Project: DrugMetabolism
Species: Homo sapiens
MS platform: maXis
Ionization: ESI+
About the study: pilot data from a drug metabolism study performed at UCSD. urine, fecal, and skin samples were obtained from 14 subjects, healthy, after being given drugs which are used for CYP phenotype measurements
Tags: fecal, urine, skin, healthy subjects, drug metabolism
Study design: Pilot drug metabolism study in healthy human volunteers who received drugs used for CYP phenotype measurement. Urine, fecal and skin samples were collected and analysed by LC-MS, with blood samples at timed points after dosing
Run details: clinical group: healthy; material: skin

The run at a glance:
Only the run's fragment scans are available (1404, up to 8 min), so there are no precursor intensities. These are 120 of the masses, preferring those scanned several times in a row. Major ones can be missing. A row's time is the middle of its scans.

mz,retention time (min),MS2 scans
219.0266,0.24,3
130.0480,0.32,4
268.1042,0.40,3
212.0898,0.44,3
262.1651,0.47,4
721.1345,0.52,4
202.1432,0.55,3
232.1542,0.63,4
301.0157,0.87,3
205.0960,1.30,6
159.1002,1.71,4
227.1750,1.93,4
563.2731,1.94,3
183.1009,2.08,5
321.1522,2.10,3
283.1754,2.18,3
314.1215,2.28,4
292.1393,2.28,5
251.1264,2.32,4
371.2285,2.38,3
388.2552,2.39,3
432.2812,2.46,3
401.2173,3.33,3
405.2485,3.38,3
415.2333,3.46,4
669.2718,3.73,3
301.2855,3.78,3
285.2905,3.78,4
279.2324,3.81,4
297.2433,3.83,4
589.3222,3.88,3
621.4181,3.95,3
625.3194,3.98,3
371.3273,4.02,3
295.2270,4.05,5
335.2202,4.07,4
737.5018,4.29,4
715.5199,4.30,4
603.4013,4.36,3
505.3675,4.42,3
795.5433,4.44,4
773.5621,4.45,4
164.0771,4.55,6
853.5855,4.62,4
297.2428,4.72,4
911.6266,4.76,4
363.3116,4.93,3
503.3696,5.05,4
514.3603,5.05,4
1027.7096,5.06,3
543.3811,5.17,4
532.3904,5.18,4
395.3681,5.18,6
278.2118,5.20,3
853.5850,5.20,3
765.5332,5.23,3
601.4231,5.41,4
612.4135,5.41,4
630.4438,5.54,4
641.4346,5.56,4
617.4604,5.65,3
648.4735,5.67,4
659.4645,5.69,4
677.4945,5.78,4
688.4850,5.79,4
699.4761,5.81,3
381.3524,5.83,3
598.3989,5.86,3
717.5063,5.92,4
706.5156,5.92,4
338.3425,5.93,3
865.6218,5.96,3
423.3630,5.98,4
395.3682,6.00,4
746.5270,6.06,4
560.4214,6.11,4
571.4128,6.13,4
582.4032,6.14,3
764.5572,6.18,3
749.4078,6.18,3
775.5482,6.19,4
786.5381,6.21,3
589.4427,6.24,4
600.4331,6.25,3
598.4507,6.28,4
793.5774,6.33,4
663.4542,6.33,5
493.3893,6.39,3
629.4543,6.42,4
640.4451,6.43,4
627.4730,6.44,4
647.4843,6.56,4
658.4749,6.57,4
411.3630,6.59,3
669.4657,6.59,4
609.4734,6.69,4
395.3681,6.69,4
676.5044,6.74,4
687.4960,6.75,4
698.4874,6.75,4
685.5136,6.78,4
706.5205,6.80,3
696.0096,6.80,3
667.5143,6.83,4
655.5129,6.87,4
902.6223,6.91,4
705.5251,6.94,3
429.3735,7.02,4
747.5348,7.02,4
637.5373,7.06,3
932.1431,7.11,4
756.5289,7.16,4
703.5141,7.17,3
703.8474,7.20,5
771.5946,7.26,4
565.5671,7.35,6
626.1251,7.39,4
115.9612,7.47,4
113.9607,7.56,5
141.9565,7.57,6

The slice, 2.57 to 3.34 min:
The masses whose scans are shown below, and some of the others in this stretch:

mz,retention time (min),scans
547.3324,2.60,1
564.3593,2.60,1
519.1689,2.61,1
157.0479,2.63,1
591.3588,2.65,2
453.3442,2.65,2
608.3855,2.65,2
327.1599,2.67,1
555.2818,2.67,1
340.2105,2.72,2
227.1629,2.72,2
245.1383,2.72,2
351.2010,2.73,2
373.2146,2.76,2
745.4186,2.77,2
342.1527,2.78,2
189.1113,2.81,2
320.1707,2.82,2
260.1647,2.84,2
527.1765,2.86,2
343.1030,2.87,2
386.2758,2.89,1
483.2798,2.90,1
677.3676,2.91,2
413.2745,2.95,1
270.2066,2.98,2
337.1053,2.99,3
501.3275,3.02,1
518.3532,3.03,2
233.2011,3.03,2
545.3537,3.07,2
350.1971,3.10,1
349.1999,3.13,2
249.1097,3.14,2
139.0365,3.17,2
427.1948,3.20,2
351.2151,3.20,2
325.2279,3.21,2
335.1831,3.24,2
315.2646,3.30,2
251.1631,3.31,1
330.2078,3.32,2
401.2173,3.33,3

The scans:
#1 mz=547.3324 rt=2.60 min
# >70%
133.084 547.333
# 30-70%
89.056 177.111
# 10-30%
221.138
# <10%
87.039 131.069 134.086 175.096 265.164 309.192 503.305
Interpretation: Composition C24H51O13+; not identified further. Likely class: Organooxygen compounds.
Assigned peaks:
  547.333: C24H51O13+ (precursor)
  503.305: C22H47O12+ (C2H4O lost)
  309.192: C14H29O7+
  265.164: C12H25O6+
  221.138: C10H21O5+
  177.111: C8H17O4+
  175.096: C8H15O4+
  133.084: C6H13O3+
  131.069: C6H11O3+

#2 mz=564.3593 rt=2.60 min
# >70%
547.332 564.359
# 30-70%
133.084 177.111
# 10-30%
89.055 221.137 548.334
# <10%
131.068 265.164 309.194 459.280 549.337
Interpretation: [M+NH4]+ of C24H50O13: dodecaethylene glycol, OCCOCCOCCOCCOCCOCCOCCOCCOCCOCCOCCOCCO. Likely class: Organooxygen compounds.
Assigned peaks:
  564.359: C24H54NO13+ (precursor)
  547.332: C24H51O13+ (NH3 lost)
  459.280: C20H43O11+ (piece *OCCOCCOCCOCCOCCOCCOCCOCCOCCOCCO)
  265.164: C12H25O6+ (piece *CCOCCOCCOCCOCCOCCO)
  221.137: C10H21O5+ (piece *CCOCCOCCOCCOCCO)
  177.111: C8H17O4+ (piece *CCOCCOCCOCCO)
Structure candidates for C24H50O13 [M+NH4]+, most likely first:
  dodecaethylene glycol, OCCOCCOCCOCCOCCOCCOCCOCCOCCOCCOCCOCCO: 0.96
  other: 0.04

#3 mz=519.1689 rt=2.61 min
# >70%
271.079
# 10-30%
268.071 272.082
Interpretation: Tentative composition C20H32NaO14+. Another ion of the same compound would help confirm this.

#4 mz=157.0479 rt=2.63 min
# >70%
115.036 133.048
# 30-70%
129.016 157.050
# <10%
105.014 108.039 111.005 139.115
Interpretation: Tentative composition C7H9O4+. Possibly formed in the source. Some main peaks are unassigned, so the spectrum may be mixed.

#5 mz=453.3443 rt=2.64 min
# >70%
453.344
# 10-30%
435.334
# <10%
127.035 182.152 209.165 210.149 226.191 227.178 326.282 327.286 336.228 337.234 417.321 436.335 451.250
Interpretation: Tentatively O=C1CCCCC(=O)NCCCCCCNC(=O)CCCCC(=O)NCCCCCCN1 (C24H44N4O4, [M+H]+). Likely class: Lactams.
Assigned peaks:
  453.344: C24H45N4O4+ (precursor)
  435.334: C24H43N4O3+ (H2O lost)
  417.321: C24H41N4O2+ (2 H2O lost)
  336.228: C18H30N3O3+
  227.178: C17H23+
  226.191: C12H24N3O+
  210.149: C12H20NO2+
  209.165: C12H21N2O+
Structure candidates for C24H44N4O4 [M+H]+, most likely first:
  O=C1CCCCC(=O)NCCCCCCNC(=O)CCCCC(=O)NCCCCCCN1: 0.62
  O=C1CCCCCNC(=O)CCCCCNC(=O)CCCCCNC(=O)CCCCCN1: 0.08
  other: 0.30

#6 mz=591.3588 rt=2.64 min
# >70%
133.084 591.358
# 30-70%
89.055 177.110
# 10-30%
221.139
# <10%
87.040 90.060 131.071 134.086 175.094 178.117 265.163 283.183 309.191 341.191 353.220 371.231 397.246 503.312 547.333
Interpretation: Composition C26H55O14+; not identified further. This scan alone may not settle the call.

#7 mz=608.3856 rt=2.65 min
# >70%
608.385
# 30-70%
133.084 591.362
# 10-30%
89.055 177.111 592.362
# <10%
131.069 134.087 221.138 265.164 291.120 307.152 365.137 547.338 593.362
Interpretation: [M+NH4]+ of C26H54O14, probably HO-PEG13-OH, OCCOCCOCCOCCOCCOCCOCCOCCOCCOCCOCCOCCOCCO. Likely class: Organooxygen compounds.
Assigned peaks:
  608.385: C26H58NO14+ (precursor)
  591.362: C26H55O14+ (NH3 lost)
  307.152: C17H23O5+
  291.120: C16H19O5+
  265.164: C12H25O6+ (piece *CCOCCOCCOCCOCCOCCO)
  221.138: C10H21O5+ (piece *CCOCCOCCOCCOCCO)
  177.111: C8H17O4+ (piece *CCOCCOCCOCCO)
  133.084: C6H13O3+ (piece *CCOCCOCCO)
  131.069: C6H11O3+
Structure candidates for C26H54O14 [M+NH4]+, most likely first:
  HO-PEG13-OH, OCCOCCOCCOCCOCCOCCOCCOCCOCCOCCOCCOCCOCCO: 0.83
  other: 0.17

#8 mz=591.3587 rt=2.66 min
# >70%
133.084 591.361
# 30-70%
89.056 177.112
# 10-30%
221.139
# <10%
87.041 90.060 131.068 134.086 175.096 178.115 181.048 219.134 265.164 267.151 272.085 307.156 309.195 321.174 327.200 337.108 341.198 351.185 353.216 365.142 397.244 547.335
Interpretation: Elutes with scan 7, and the two masses fit one molecule, C26H54O14, as [M+NH4]+ there and [M+H]+ here. The ion is then C26H55O14+.
Assigned peaks:
  591.361: C26H55O14+ (precursor)
  547.335: C24H51O13+ (C2H4O lost)
  397.244: C18H37O9+
  353.216: C16H33O8+
  327.200: C14H31O8+
  307.156: C17H23O5+
  265.164: C12H25O6+
  221.139: C10H21O5+
  181.048: C9H9O4+
  177.112: C8H17O4+
  175.096: C8H15O4+
  133.084: C6H13O3+

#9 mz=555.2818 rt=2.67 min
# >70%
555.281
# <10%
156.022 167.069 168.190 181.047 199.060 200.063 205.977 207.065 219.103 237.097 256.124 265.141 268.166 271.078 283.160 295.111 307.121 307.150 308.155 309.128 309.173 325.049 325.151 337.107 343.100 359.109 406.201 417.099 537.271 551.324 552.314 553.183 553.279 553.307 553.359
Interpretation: Losses from the precursor: H2O to 537.271. Tentative formulas, best first: C29H39N4O7+ 0.09. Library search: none.

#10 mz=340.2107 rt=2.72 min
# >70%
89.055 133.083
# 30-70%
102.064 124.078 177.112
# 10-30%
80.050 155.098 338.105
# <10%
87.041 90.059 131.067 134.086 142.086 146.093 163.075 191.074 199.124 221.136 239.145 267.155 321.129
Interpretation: By mass alone: 102.064 C3H8N3O+, 80.050 C5H6N+. No confident formula. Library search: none.

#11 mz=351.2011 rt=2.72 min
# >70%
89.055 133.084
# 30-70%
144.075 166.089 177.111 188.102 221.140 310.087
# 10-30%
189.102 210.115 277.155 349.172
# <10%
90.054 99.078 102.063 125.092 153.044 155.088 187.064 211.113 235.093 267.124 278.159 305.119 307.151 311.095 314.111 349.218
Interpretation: By mass alone: 144.075 C5H10N3O2+, 90.054 C3H8NO2+. No confident formula. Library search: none.

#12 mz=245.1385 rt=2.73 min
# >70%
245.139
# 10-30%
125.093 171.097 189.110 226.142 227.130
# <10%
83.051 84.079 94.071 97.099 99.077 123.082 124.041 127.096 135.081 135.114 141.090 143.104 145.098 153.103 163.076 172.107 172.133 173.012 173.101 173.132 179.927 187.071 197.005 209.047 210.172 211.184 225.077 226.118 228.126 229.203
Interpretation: By mass alone: 84.079 C5H10N+, 83.051 C5H7O+. No confident formula. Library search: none.

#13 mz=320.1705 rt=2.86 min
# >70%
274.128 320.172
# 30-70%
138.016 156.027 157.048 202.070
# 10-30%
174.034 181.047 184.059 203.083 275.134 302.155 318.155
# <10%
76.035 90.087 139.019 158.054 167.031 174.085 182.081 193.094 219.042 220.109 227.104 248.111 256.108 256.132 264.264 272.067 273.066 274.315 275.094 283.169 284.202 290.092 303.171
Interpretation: Ion C14H26NO7+, likely [M+H]+ of C14H25NO7; structure open. This scan alone may not settle the call.
Assigned peaks:
  320.172: C14H26NO7+ (precursor)
  274.128: C12H20NO6+ (C2H6O lost)
  248.111: C10H18NO6+ (C4H8O lost)
  202.070: C8H12NO5+
  157.048: C7H9O4+

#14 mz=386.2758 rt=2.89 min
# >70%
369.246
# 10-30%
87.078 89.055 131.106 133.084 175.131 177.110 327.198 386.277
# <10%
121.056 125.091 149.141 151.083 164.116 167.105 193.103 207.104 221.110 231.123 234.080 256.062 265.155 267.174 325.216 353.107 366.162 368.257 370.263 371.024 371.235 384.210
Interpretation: Losses from the precursor: NH3 to 369.246. No confident formula. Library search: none.

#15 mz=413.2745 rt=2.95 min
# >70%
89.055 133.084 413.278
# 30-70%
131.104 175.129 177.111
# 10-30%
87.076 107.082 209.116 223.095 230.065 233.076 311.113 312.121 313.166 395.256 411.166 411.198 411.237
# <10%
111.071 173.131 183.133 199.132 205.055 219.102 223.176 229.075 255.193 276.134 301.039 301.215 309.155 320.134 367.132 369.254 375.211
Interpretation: Tentative composition C19H41O9+. Some main peaks are unassigned, so the spectrum may be mixed.

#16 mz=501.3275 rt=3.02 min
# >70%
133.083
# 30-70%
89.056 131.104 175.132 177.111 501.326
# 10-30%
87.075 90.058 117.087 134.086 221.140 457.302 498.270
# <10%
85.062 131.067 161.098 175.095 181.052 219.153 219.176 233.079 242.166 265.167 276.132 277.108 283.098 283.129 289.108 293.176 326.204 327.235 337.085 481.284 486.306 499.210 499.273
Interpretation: Tentative composition C23H49O11+. Some main peaks are unassigned, so the spectrum may be mixed.

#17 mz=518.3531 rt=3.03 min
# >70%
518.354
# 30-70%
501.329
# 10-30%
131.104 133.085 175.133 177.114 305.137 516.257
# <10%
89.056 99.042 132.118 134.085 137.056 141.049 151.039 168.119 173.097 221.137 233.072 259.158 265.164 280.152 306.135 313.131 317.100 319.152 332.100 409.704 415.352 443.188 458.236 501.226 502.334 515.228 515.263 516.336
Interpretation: Losses from the precursor: NH3 to 501.329. No confident formula. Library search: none.

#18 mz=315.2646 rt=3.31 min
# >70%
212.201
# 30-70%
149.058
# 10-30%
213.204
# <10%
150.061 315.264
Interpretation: Composition C17H35N2O3+; not identified further.
Assigned peaks:
  315.264: C17H35N2O3+ (precursor)
  212.201: C13H26NO+
  149.058: C9H9O2+
Structure candidates for C17H34N2O3 [M+H]+, most likely first:
  2-[3-(decanoylamino)propyl-dimethylazaniumyl]acetate, CCCCCCCCCC(=O)NCCC[N+](C)(C)CC(=O)[O-]: 0.53
  other: 0.47

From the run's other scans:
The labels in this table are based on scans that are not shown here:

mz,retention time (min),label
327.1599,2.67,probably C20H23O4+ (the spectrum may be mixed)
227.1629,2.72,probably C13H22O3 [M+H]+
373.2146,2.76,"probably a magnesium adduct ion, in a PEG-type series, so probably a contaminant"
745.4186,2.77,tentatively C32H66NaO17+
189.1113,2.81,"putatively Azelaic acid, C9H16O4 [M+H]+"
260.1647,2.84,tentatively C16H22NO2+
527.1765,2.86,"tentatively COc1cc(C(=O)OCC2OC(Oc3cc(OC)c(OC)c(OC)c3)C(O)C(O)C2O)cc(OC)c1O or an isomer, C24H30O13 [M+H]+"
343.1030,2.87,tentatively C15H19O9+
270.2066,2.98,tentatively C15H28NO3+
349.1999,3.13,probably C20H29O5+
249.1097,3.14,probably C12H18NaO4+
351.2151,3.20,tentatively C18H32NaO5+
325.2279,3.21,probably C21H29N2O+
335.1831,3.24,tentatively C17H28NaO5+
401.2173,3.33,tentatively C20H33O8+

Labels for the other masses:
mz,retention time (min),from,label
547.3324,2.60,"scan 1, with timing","probably [M+H]+ of the molecule that gives 564.3593 (dodecaethylene glycol), usually a lab contaminant"
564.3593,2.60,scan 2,"dodecaethylene glycol, C24H50O13 [M+NH4]+, usually a lab contaminant"
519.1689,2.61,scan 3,tentatively C20H32NaO14+
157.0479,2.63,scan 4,tentatively C7H9O4+ (the spectrum may be mixed)
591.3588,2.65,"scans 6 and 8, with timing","probably [M+H]+ of the molecule that gives 608.3855 (likely HO-PEG13-OH), usually a lab contaminant"
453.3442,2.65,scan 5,"tentatively O=C1CCCCC(=O)NCCCCCCNC(=O)CCCCC(=O)NCCCCCCN1, C24H44N4O4 [M+H]+, usually a lab contaminant"
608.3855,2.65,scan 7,"likely HO-PEG13-OH, C26H54O14 [M+NH4]+, usually a lab contaminant"
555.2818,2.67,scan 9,not assigned
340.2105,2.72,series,"probably a PEG-type polymer or detergent, one of a series with steps of C2H4O"
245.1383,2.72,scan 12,not assigned
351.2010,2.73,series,"probably a PEG-type polymer or detergent, one of a series with steps of C2H4O"
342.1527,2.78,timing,probably [M+Na]+ of the molecule that gives 320.1707 (C14H25NO7)
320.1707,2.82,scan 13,probably C14H25NO7 [M+H]+
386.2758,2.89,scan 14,not assigned
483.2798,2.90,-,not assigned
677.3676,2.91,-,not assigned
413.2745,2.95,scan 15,"tentatively C19H41O9+ (the spectrum may be mixed), in a PEG-type series, so probably a contaminant"
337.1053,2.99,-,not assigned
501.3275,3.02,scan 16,"tentatively C23H49O11+ (the spectrum may be mixed), in a PEG-type series, so probably a contaminant"
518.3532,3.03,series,"probably a PEG-type polymer or detergent, one of a series with steps of C2H4O"
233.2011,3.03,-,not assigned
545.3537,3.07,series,"probably a PEG-type polymer or detergent, one of a series with steps of C2H4O"
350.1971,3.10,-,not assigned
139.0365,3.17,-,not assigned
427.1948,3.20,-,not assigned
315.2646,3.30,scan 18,C17H35N2O3+
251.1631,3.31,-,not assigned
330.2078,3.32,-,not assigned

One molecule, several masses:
- At 2.60 min, 2 masses probably come from one molecule, dodecaethylene glycol (C24H50O13), usually a lab contaminant: 564.3593 [M+NH4]+ and 547.3324 [M+H]+.
- At 2.65 min, 2 masses probably come from one molecule, likely HO-PEG13-OH (C26H54O14), usually a lab contaminant: 608.3855 [M+NH4]+ and 591.3588 [M+H]+.
- At 2.82 min, 2 masses probably come from one molecule, C14H25NO7: 320.1707 [M+H]+ and 342.1527 [M+Na]+.